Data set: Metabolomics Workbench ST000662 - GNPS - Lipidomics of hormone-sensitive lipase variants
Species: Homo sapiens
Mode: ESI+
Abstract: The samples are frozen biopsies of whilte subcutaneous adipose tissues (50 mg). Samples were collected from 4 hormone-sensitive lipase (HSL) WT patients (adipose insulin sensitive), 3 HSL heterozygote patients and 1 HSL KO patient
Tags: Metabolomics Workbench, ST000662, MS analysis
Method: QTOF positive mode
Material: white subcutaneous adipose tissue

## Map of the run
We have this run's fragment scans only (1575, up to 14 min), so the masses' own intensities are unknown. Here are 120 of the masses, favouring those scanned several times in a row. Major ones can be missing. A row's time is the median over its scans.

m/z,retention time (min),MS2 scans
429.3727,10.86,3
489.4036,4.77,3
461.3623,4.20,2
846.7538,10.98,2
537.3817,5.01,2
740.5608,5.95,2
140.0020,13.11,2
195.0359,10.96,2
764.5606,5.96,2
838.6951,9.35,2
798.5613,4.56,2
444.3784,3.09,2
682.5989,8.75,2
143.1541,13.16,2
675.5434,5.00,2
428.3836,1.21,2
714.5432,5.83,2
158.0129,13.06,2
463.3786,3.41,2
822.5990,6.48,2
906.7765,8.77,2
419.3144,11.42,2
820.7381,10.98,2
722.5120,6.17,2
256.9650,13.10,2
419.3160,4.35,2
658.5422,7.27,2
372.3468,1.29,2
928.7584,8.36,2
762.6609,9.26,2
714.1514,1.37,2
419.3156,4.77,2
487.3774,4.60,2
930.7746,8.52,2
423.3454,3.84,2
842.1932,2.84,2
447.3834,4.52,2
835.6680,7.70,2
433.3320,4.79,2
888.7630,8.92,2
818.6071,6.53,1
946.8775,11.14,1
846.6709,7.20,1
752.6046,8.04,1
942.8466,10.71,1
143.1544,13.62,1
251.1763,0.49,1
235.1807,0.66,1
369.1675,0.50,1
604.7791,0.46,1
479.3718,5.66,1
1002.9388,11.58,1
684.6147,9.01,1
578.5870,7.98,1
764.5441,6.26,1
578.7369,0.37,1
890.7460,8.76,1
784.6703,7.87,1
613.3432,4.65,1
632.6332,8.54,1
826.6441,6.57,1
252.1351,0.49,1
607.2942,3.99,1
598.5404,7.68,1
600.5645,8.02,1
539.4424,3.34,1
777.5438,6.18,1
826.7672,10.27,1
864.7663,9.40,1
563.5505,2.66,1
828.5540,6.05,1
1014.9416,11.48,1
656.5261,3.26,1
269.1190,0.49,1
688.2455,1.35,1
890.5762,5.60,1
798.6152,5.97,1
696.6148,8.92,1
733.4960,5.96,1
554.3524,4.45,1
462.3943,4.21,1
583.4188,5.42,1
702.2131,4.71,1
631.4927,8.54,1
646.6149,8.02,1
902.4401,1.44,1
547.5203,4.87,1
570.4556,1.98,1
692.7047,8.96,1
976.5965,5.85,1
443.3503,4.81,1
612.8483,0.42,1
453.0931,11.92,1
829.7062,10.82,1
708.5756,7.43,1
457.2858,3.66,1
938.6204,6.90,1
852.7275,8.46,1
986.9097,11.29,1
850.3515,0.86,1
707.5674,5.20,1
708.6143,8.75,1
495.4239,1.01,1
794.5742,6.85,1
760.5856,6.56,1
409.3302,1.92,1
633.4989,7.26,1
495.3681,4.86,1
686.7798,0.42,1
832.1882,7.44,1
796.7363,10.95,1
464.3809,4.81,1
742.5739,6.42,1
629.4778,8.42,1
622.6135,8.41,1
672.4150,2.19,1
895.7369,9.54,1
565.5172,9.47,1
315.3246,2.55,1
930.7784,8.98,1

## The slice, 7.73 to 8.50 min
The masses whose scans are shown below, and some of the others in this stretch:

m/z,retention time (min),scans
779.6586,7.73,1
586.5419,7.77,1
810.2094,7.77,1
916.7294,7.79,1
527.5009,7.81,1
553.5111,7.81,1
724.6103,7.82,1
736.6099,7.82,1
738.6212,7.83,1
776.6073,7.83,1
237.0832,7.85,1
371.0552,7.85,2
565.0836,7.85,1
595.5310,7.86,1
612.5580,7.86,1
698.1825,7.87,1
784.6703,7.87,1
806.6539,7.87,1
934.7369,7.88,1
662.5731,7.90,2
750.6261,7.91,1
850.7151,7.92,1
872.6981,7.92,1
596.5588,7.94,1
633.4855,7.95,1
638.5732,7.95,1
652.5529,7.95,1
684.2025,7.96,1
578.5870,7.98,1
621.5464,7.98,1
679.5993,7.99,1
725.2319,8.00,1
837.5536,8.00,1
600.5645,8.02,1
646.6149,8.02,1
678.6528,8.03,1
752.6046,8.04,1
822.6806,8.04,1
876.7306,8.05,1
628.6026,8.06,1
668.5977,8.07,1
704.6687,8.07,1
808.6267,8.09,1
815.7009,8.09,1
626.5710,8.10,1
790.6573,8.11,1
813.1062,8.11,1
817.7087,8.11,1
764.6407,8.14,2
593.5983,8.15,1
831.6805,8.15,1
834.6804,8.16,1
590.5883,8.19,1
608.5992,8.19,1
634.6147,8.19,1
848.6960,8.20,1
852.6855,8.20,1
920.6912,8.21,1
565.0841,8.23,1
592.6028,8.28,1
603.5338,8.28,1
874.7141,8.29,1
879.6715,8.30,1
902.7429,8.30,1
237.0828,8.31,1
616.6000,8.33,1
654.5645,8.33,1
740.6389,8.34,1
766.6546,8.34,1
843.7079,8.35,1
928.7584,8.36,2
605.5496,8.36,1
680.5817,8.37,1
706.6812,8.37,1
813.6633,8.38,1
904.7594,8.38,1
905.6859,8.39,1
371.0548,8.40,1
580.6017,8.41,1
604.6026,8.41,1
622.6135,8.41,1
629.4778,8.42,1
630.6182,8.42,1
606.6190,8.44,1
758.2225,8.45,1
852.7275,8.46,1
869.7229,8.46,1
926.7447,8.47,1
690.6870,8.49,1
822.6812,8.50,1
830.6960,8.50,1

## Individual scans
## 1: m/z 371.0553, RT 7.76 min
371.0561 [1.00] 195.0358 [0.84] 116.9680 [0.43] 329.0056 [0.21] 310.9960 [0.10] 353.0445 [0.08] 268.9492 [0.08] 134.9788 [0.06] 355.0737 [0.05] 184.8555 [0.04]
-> Reads as metal adduct ion.

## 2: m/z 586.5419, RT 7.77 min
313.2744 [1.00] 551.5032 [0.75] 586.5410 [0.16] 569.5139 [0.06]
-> The fragments point to diacylglycerol: DG 16:0_16:0, C35H68O5, [M+NH4]+.
Peaks: m/z 313.2744 C19H37O3+; m/z 551.5032 C35H67O4+ loss of H2O + NH3; m/z 569.5139 C35H69O5+ loss of NH3; m/z 586.5410 C35H72NO5+ (precursor)

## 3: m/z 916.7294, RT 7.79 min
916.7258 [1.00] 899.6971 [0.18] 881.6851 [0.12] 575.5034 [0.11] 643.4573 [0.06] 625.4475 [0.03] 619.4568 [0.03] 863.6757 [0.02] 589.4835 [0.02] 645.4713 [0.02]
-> Tentative composition C55H98NO9+.
Peaks: m/z 575.5034 C37H67O4+; m/z 589.4835 C37H65O5+; m/z 619.4568 C37H63O7+; m/z 643.4573 C39H63O7+; m/z 645.4713 C39H65O7+; m/z 863.6757 C55H91O7+ loss of 2 H2O + NH3; m/z 881.6851 C55H93O8+ loss of H2O + NH3; m/z 899.6971 C55H95O9+ loss of NH3; m/z 916.7258 C55H98NO9+ (precursor)

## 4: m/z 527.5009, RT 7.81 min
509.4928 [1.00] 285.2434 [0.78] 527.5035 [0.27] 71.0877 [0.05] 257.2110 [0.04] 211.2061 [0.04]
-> Ion formula C33H67O4+; adduct and structure open. Class: Glycerolipids.
Peaks: m/z 211.2061 C14H27O+; m/z 257.2110 C15H29O3+; m/z 285.2434 C17H33O3+; m/z 509.4928 C33H65O3+ loss of H2O; m/z 527.5035 C33H67O4+ (precursor)

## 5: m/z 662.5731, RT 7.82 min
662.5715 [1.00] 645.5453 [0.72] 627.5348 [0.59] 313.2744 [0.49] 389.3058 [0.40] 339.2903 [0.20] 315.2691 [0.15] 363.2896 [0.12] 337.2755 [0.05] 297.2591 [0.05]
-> [M+NH4]+ of DG 38:4, C41H72O5 (rule-based lipid annotation). Sum composition; the individual chains are not resolved.
Peaks: m/z 297.2591 C22H33+; m/z 313.2744 C19H37O3+; m/z 315.2691 C22H35O+; m/z 337.2755 C21H37O3+; m/z 339.2903 C21H39O3+; m/z 363.2896 C23H39O3+; m/z 389.3058 C25H41O3+; m/z 627.5348 C41H71O4+ loss of H2O + NH3; m/z 645.5453 C41H73O5+ loss of NH3; m/z 662.5715 C41H76NO5+ (precursor)

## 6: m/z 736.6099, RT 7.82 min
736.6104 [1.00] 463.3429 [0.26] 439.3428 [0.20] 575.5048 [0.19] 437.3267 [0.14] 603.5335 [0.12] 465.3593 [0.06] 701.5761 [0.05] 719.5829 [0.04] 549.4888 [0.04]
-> Tentative composition C44H82NO7+.
Peaks: m/z 437.3267 C26H45O5+; m/z 439.3428 C26H47O5+; m/z 463.3429 C28H47O5+; m/z 465.3593 C28H49O5+; m/z 549.4888 C35H65O4+; m/z 575.5048 C37H67O4+; m/z 603.5335 C39H71O4+; m/z 701.5761 C44H77O6+ loss of H2O + NH3; m/z 719.5829 C44H79O7+ loss of NH3; m/z 736.6104 C44H82NO7+ (precursor)
Candidates for C44H78O7 [M+NH4]+, with the chance of each: 0.15 CCC=CCCCCOC(CCCCC(=O)OCC(CO)COC(=O)CCCCCCCC=CCC=CCCCCC)OCCCCC=CCC; 0.13 CCCCCC=CCC=CCCCCCCCC(=O)OCC(CO)COC(=O)CCC(OCCC=CCCCCC)OCCC=CCCCCC; 0.72 not listed

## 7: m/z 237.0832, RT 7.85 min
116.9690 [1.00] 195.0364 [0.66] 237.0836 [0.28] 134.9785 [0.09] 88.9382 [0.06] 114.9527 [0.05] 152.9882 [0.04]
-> Reads as inorganic or metal-containing ion.

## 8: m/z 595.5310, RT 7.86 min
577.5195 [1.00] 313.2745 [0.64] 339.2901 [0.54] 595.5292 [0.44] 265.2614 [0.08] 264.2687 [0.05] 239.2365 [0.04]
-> Tentative composition C37H71O5+.
Peaks: m/z 313.2745 C19H37O3+; m/z 339.2901 C21H39O3+; m/z 577.5195 C37H69O4+ loss of H2O; m/z 595.5292 C37H71O5+ (precursor)

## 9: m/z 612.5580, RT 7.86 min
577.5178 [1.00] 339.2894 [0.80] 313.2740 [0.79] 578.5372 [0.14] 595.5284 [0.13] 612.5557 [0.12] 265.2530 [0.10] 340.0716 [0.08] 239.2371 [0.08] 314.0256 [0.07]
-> DG 16:0_18:1, C37H70O5, [M+NH4]+; diacylglycerol by its class-specific fragments.
Peaks: m/z 239.2371 C16H31O+; m/z 265.2530 C18H33O+; m/z 313.2740 C19H37O3+; m/z 339.2894 C21H39O3+; m/z 577.5178 C37H69O4+ loss of H2O + NH3; m/z 595.5284 C37H71O5+ loss of NH3; m/z 612.5557 C37H74NO5+ (precursor)

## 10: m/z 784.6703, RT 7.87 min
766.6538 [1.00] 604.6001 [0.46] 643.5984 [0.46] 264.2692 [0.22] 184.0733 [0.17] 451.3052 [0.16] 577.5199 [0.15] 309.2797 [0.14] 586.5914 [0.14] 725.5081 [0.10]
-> [M+H]+ of HexCer 40:1;O2, C46H89NO8.
Peaks: m/z 264.2692 C18H34N+; m/z 309.2797 C20H37O2+; m/z 577.5199 C37H69O4+; m/z 586.5914 C40H76NO+; m/z 604.6001 C40H78NO2+; m/z 766.6538 C46H88NO7+ loss of H2O

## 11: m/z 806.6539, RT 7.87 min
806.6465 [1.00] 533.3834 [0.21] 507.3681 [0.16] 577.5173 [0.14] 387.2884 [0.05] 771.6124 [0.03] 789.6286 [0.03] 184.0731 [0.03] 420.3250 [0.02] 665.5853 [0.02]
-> Elutes with scan 10, and together they fit one molecule, C46H89NO8, as [M+H]+ there and [M+Na]+ here. Probably HexCer 40:1;O2, C46H89NO8, as [M+Na]+. This ion alone may not settle the call.
Peaks: m/z 507.3681 C28H52NaO6+; m/z 533.3834 C30H54NaO6+; m/z 806.6465 C46H89NNaO8+ (precursor)

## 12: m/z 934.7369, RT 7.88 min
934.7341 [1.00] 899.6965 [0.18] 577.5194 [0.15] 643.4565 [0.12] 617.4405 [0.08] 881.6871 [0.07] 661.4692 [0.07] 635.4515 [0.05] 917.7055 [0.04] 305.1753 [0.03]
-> Tentative composition C55H100NO10+. This ion alone may not settle the call.
Peaks: m/z 305.1753 C18H25O4+; m/z 577.5194 C37H69O4+; m/z 617.4405 C37H61O7+; m/z 635.4515 C37H63O8+; m/z 661.4692 C39H65O8+; m/z 881.6871 C55H93O8+ loss of 2 H2O + NH3; m/z 899.6965 C55H95O9+ loss of H2O + NH3; m/z 917.7055 C55H97O10+ loss of NH3; m/z 934.7341 C55H100NO10+ (precursor)

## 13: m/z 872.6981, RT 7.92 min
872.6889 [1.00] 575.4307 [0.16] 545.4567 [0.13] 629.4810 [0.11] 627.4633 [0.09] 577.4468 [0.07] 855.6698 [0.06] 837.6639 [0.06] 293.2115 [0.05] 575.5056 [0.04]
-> Precursor loses NH3 to 855.6698, H2O + NH3 to 837.6639. Formula: undetermined. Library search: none.

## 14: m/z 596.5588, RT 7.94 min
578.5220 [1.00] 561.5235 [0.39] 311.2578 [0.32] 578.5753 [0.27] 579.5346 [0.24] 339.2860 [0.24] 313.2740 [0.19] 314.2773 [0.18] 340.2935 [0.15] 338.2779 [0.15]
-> Precursor loses NH3 to 579.5346, H2O + NH3 to 561.5235. Formula: undetermined. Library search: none.

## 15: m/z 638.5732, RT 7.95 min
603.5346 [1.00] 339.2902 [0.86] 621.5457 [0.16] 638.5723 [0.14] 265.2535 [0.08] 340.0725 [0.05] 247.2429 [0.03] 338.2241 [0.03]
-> The fragments point to diacylglycerol: DG 18:1_18:1, C39H72O5, [M+NH4]+.
Peaks: m/z 265.2535 C18H33O+; m/z 339.2902 C21H39O3+; m/z 603.5346 C39H71O4+ loss of H2O + NH3; m/z 621.5457 C39H73O5+ loss of NH3; m/z 638.5723 C39H76NO5+ (precursor)

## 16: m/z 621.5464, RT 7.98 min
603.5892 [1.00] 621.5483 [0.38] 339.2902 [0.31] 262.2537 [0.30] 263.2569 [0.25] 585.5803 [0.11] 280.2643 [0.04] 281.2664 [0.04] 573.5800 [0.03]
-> Elutes with scan 15, and together they fit one molecule, C39H72O5, as [M+NH4]+ there and [M+H]+ here. The ion is then C39H73O5+.

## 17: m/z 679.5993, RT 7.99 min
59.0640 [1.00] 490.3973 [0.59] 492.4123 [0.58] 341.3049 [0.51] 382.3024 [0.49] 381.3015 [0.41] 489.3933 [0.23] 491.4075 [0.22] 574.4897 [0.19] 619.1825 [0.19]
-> Ion formula C41H79N2O5+; adduct and structure open. This ion alone may not settle the call.

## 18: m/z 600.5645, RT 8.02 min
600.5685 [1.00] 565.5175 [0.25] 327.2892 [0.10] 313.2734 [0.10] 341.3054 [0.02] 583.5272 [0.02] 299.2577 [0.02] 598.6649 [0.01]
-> Tentative composition C38H75NNaO2+. This ion alone may not settle the call.

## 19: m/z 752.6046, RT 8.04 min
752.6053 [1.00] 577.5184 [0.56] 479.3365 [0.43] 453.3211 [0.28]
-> Tentative composition C44H82NO8+.
Peaks: m/z 453.3211 C26H45O6+; m/z 479.3365 C28H47O6+; m/z 577.5184 C37H69O4+; m/z 752.6053 C44H82NO8+ (precursor)

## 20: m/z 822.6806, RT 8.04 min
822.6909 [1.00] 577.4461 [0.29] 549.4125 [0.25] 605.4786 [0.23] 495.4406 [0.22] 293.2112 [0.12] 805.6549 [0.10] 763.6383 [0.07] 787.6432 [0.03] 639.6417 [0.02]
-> Tentative composition C49H92NO8+.
Peaks: m/z 293.2112 C18H29O3+; m/z 495.4406 C31H59O4+; m/z 549.4125 C33H57O6+; m/z 577.4461 C35H61O6+; m/z 605.4786 C37H65O6+; m/z 639.6417 C45H83O+; m/z 787.6432 C49H87O7+ loss of H2O + NH3; m/z 805.6549 C49H89O8+ loss of NH3; m/z 822.6909 C49H92NO8+ (precursor)

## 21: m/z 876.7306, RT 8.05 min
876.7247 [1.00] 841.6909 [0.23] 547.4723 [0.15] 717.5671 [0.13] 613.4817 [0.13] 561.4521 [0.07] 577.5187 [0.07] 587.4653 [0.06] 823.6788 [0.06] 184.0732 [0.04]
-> Tentative composition C53H98NO8+.
Peaks: m/z 547.4723 C35H63O4+; m/z 561.4521 C35H61O5+; m/z 577.5187 C37H69O4+; m/z 587.4653 C37H63O5+; m/z 717.5671 C44H77O7+; m/z 823.6788 C53H91O6+ loss of 2 H2O + NH3; m/z 841.6909 C53H93O7+ loss of H2O + NH3; m/z 876.7247 C53H98NO8+ (precursor)

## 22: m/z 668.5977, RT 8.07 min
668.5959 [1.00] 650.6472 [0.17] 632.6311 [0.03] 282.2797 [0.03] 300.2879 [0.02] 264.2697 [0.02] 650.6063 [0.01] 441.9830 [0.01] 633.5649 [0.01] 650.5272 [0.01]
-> Ion formula C42H79NNaO3+; adduct and structure open. This ion alone may not settle the call.

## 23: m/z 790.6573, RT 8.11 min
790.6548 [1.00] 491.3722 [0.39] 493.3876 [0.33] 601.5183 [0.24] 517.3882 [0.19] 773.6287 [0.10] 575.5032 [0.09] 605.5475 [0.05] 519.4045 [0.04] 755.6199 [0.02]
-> Tentative composition C48H88NO7+.
Peaks: m/z 491.3722 C30H51O5+; m/z 493.3876 C30H53O5+; m/z 517.3882 C32H53O5+; m/z 519.4045 C32H55O5+; m/z 575.5032 C37H67O4+; m/z 601.5183 C39H69O4+; m/z 605.5475 C39H73O4+; m/z 755.6199 C48H83O6+ loss of H2O + NH3; m/z 773.6287 C48H85O7+ loss of NH3; m/z 790.6548 C48H88NO7+ (precursor)

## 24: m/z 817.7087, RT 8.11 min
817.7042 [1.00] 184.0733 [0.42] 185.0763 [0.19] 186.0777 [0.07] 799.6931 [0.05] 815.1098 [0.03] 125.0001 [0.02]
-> A weak lead: SM 42:1;O2, C47H95N2O6P, [M+H]+. The selected precursor is its M+2 isotope peak.

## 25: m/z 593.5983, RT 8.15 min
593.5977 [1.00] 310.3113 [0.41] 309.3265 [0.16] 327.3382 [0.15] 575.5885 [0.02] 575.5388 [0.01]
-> [M+H]+ of C38H76N2O2; probably CCCCCCCCCCCCCCCCCC(=O)NCCNC(=O)CCCCCCCCCCCCCCCCC or a near isomer. Class: Fatty Acyls.
Peaks: m/z 309.3265 C20H41N2+; m/z 310.3113 C20H40NO+; m/z 327.3382 C20H43N2O+; m/z 575.5885 C38H75N2O+ loss of H2O; m/z 593.5977 C38H77N2O2+ (precursor)

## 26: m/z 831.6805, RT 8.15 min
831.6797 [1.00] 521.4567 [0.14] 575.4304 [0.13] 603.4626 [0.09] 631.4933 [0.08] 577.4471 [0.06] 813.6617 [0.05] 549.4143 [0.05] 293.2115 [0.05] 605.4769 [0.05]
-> Tentative composition C50H91N2O7+. This ion alone may not settle the call.
Peaks: m/z 293.2115 C18H29O3+; m/z 521.4567 C33H61O4+; m/z 549.4143 C33H57O6+; m/z 575.4304 C35H59O6+; m/z 577.4471 C35H61O6+; m/z 603.4626 C37H63O6+; m/z 605.4769 C37H65O6+; m/z 631.4933 C39H67O6+; m/z 831.6797 C50H91N2O7+ (precursor)

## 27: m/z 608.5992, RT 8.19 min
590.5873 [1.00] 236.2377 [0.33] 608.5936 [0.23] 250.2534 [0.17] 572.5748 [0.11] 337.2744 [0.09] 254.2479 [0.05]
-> A weak lead: Cer 39:1;O2, C39H77NO3, [M+H]+.
Peaks: m/z 236.2377 C16H30N+; m/z 250.2534 C17H32N+; m/z 254.2479 C16H32NO+; m/z 572.5748 C39H74NO+ loss of 2 H2O; m/z 590.5873 C39H76NO2+ loss of H2O; m/z 608.5936 C39H78NO3+ (precursor)

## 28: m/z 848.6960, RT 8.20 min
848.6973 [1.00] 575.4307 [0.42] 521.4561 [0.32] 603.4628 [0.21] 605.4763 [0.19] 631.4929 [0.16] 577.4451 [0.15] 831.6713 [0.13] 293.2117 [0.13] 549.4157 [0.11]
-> Tentative composition C51H94NO8+.
Peaks: m/z 293.2117 C18H29O3+; m/z 521.4561 C33H61O4+; m/z 549.4157 C33H57O6+; m/z 575.4307 C35H59O6+; m/z 577.4451 C35H61O6+; m/z 603.4628 C37H63O6+; m/z 605.4763 C37H65O6+; m/z 631.4929 C39H67O6+; m/z 831.6713 C51H91O8+ loss of NH3; m/z 848.6973 C51H94NO8+ (precursor)

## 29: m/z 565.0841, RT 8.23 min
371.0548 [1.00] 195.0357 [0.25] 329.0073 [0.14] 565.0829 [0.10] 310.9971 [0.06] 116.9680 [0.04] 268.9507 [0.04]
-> Ranked ion formulas (unconfirmed): C27H22N2O8PS+, score 0.08. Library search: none.

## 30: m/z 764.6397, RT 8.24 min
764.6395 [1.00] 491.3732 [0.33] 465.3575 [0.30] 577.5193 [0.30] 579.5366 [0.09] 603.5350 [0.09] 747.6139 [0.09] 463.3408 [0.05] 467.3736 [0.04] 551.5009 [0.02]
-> Tentative composition C46H86NO7+.
Peaks: m/z 463.3408 C28H47O5+; m/z 465.3575 C28H49O5+; m/z 467.3736 C28H51O5+; m/z 491.3732 C30H51O5+; m/z 551.5009 C35H67O4+; m/z 577.5193 C37H69O4+; m/z 579.5366 C37H71O4+; m/z 603.5350 C39H71O4+; m/z 747.6139 C46H83O7+ loss of NH3; m/z 764.6395 C46H86NO7+ (precursor)

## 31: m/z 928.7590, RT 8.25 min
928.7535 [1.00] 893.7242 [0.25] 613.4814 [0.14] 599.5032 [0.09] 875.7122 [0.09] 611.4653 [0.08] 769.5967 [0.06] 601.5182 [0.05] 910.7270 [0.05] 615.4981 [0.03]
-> Precursor loses H2O + NH3 to 893.7242. Formula: undetermined. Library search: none. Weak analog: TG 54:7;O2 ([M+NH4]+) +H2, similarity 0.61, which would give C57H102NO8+.

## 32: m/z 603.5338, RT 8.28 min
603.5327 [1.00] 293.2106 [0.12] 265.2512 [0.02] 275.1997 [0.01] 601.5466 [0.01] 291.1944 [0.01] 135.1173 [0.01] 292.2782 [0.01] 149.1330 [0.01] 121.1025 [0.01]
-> Tentative composition C39H71O4+.
Peaks: m/z 135.1173 C10H15+; m/z 149.1330 C11H17+; m/z 265.2512 C18H33O+; m/z 275.1997 C18H27O2+; m/z 291.1944 C18H27O3+; m/z 293.2106 C18H29O3+; m/z 603.5327 C39H71O4+ (precursor)

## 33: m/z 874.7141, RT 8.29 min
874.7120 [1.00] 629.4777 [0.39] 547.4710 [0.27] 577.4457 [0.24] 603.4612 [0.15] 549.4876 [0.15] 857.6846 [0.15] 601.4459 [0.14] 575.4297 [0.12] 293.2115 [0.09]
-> Tentative composition C53H96NO8+.
Peaks: m/z 293.2115 C18H29O3+; m/z 547.4710 C35H63O4+; m/z 549.4876 C35H65O4+; m/z 575.4297 C35H59O6+; m/z 577.4457 C35H61O6+; m/z 601.4459 C37H61O6+; m/z 603.4612 C37H63O6+; m/z 629.4777 C39H65O6+; m/z 857.6846 C53H93O8+ loss of NH3; m/z 874.7120 C53H96NO8+ (precursor)

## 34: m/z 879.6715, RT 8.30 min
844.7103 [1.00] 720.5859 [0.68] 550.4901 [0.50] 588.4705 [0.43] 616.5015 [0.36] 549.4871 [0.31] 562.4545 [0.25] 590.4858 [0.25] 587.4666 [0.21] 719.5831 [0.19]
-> Ion formula C53H92NaO8+; adduct and structure open. Class: Glycerolipids. This ion alone may not settle the call.

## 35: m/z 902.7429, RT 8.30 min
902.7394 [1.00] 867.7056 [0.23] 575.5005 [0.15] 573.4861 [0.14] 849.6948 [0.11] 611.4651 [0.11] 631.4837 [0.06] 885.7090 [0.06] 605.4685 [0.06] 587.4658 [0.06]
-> Ion formula C55H100NO8+; adduct and structure open. Class: Glycerolipids. This scan alone may not settle the call.
Peaks: m/z 573.4861 C37H65O4+; m/z 575.5005 C37H67O4+; m/z 587.4658 C37H63O5+; m/z 605.4685 C36H63NO6+•; m/z 631.4837 C38H65NO6+•; m/z 849.6948 C55H93O6+ loss of 2 H2O + NH3; m/z 867.7056 C55H95O7+ loss of H2O + NH3; m/z 902.7394 C55H100NO8+ (precursor)

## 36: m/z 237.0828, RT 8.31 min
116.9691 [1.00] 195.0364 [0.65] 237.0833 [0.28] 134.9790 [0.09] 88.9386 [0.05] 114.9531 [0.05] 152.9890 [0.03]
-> Reads as inorganic or metal-containing ion.

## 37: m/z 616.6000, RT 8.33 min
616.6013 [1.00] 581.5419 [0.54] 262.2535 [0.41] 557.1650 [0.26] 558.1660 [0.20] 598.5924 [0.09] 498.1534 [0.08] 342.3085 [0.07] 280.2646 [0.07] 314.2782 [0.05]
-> Ion formula C41H78NO2+; adduct and structure open.

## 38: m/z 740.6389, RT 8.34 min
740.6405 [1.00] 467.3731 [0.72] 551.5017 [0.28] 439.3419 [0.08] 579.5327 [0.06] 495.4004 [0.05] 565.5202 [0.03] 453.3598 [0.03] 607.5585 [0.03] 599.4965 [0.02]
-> Tentative composition C44H86NO7+.
Peaks: m/z 439.3419 C26H47O5+; m/z 453.3598 C27H49O5+; m/z 467.3731 C28H51O5+; m/z 551.5017 C35H67O4+; m/z 565.5202 C36H69O4+; m/z 579.5327 C37H71O4+; m/z 740.6405 C44H86NO7+ (precursor)

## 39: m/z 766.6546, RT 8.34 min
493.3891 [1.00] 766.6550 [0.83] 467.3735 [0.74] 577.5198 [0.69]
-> Tentative composition C46H88NO7+.
Peaks: m/z 467.3735 C28H51O5+; m/z 493.3891 C30H53O5+; m/z 577.5198 C37H69O4+; m/z 766.6550 C46H88NO7+ (precursor)

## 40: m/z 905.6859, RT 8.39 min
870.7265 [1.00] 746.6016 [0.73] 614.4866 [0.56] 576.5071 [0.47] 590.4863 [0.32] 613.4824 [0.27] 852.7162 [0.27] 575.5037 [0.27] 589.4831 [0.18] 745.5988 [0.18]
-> Tentative composition C55H94NaO8+. Class: Glycerolipids. This ion alone may not settle the call.
Peaks: m/z 614.4866 C37H67NaO5+•

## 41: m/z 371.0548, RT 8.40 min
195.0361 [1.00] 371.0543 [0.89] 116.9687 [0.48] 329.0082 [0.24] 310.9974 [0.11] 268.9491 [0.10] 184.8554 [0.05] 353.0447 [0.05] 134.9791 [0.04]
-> Reads as metal adduct ion.

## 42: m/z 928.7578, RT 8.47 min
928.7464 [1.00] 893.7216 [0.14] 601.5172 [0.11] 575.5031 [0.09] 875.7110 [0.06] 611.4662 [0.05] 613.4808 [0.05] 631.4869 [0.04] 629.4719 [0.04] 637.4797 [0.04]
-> Tentative composition C57H102NO8+.
Peaks: m/z 575.5031 C37H67O4+; m/z 601.5172 C39H69O4+; m/z 611.4662 C39H63O5+; m/z 613.4808 C39H65O5+; m/z 875.7110 C57H95O6+ loss of 2 H2O + NH3; m/z 893.7216 C57H97O7+ loss of H2O + NH3

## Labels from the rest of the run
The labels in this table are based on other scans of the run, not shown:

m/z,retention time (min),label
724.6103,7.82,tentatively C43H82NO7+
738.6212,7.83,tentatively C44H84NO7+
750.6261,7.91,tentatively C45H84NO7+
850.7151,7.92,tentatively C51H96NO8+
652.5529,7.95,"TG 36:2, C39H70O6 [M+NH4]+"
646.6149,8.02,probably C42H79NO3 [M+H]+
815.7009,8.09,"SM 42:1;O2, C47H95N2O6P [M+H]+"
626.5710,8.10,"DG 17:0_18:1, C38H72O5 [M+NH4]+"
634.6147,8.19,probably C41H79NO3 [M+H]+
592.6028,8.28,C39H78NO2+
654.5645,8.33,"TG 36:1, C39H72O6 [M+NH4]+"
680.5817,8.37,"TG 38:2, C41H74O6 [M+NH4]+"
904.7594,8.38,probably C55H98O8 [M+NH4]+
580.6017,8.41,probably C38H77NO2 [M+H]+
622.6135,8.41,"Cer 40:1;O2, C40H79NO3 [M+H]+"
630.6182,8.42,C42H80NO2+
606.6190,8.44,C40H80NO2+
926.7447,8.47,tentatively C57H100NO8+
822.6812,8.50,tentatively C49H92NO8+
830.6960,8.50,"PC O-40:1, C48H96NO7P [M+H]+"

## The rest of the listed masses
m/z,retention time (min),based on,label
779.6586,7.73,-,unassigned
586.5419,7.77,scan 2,"DG 16:0_16:0, C35H68O5 [M+NH4]+"
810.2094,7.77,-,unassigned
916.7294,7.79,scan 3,tentatively C55H98NO9+
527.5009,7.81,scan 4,C33H67O4+
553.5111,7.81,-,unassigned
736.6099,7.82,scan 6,tentatively C44H82NO7+
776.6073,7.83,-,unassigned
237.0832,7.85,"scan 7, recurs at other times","probably an inorganic or metal-containing ion (perhaps background, or a peak's tail)"
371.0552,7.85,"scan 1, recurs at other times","probably a metal adduct ion (perhaps background, or a peak's tail)"
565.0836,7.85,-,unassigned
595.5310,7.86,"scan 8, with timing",probably [M+H]+ of the molecule that gives 612.5580 (DG 16:0_18:1)
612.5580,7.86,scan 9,"DG 16:0_18:1, C37H70O5 [M+NH4]+"
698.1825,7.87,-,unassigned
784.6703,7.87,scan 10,"HexCer 40:1;O2, C46H89NO8 [M+H]+"
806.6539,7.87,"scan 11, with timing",probably [M+Na]+ of the molecule that gives 784.6703 (HexCer 40:1;O2)
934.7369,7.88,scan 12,tentatively C55H100NO10+
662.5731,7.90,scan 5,"DG 38:4, C41H72O5 [M+NH4]+"
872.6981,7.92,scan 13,unassigned
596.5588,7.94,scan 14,unassigned
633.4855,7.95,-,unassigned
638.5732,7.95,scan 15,"DG 18:1_18:1, C39H72O5 [M+NH4]+"
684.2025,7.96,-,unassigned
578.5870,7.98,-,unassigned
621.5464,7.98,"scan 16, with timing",probably [M+H]+ of the molecule that gives 638.5732 (DG 18:1_18:1)
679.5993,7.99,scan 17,probably C41H79N2O5+
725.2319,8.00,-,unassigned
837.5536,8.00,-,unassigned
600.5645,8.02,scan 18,tentatively C38H75NNaO2+
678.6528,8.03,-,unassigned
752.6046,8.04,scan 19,tentatively C44H82NO8+
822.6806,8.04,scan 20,tentatively C49H92NO8+
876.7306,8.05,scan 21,tentatively C53H98NO8+
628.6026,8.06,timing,probably [M+H-H2O]+ of the molecule that gives 646.6149 (C42H79NO3)
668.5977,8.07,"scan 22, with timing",probably [M+Na]+ of the molecule that gives 646.6149 (C42H79NO3)
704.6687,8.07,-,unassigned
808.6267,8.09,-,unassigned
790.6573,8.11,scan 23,tentatively C48H88NO7+
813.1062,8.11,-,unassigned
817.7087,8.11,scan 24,perhaps an isotope peak of C47H96N2O6P+
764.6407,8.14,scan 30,tentatively C46H86NO7+
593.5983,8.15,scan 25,"likely CCCCCCCCCCCCCCCCCC(=O)NCCNC(=O)CCCCCCCCCCCCCCCCC or an isomer, C38H76N2O2 [M+H]+, usually a lab contaminant"
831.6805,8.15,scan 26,tentatively C50H91N2O7+
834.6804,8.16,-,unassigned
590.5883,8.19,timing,probably [M+H-H2O]+ of the molecule that gives 608.5992 (tentatively Cer 39:1;O2)
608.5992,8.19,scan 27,"tentatively Cer 39:1;O2, C39H77NO3 [M+H]+"
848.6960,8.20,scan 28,tentatively C51H94NO8+
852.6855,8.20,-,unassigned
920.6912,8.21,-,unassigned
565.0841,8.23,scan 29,unassigned
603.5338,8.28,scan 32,tentatively C39H71O4+
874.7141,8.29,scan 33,tentatively C53H96NO8+
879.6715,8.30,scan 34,probably C53H92NaO8+
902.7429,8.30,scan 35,probably C55H100NO8+
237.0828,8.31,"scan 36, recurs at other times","probably an inorganic or metal-containing ion (perhaps background, or a peak's tail)"
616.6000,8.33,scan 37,probably C41H78NO2+
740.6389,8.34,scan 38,tentatively C44H86NO7+
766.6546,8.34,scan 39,tentatively C46H88NO7+
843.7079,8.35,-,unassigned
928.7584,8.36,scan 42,tentatively C57H102NO8+
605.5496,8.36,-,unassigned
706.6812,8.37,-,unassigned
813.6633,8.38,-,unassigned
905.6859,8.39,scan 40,tentatively C55H94NaO8+
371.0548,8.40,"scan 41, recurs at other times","probably a metal adduct ion (perhaps background, or a peak's tail)"
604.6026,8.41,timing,probably [M+H-H2O]+ of the molecule that gives 622.6135 (Cer 40:1;O2)
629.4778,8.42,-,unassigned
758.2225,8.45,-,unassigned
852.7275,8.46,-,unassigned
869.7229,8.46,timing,probably [M+H-H2O]+ of the molecule that gives 904.7594 (C55H98O8)
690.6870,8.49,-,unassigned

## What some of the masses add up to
- At 7.86 min, 2 masses probably come from one molecule, DG 16:0_18:1 (C37H70O5): 612.5580 [M+NH4]+ and 595.5310 [M+H]+.
- At 7.87 min, 2 masses probably come from one molecule, HexCer 40:1;O2 (C46H89NO8): 784.6703 [M+H]+ and 806.6539 [M+Na]+.
- At 7.95 min, 2 masses probably come from one molecule, DG 18:1_18:1 (C39H72O5): 638.5732 [M+NH4]+ and 621.5464 [M+H]+.
- At 8.02 min, 3 masses probably come from one molecule, C42H79NO3: 646.6149 [M+H]+, 668.5977 [M+Na]+ and 628.6026 [M+H-H2O]+.
- At 8.19 min, 2 masses probably come from one molecule, tentatively Cer 39:1;O2 (C39H77NO3): 608.5992 [M+H]+ and 590.5883 [M+H-H2O]+.
- At 8.38 min, 2 masses probably come from one molecule, C55H98O8: 904.7594 [M+NH4]+ and 869.7229 [M+H-H2O]+.
- At 8.41 min, 2 masses probably come from one molecule, Cer 40:1;O2 (C40H79NO3): 622.6135 [M+H]+ and 604.6026 [M+H-H2O]+.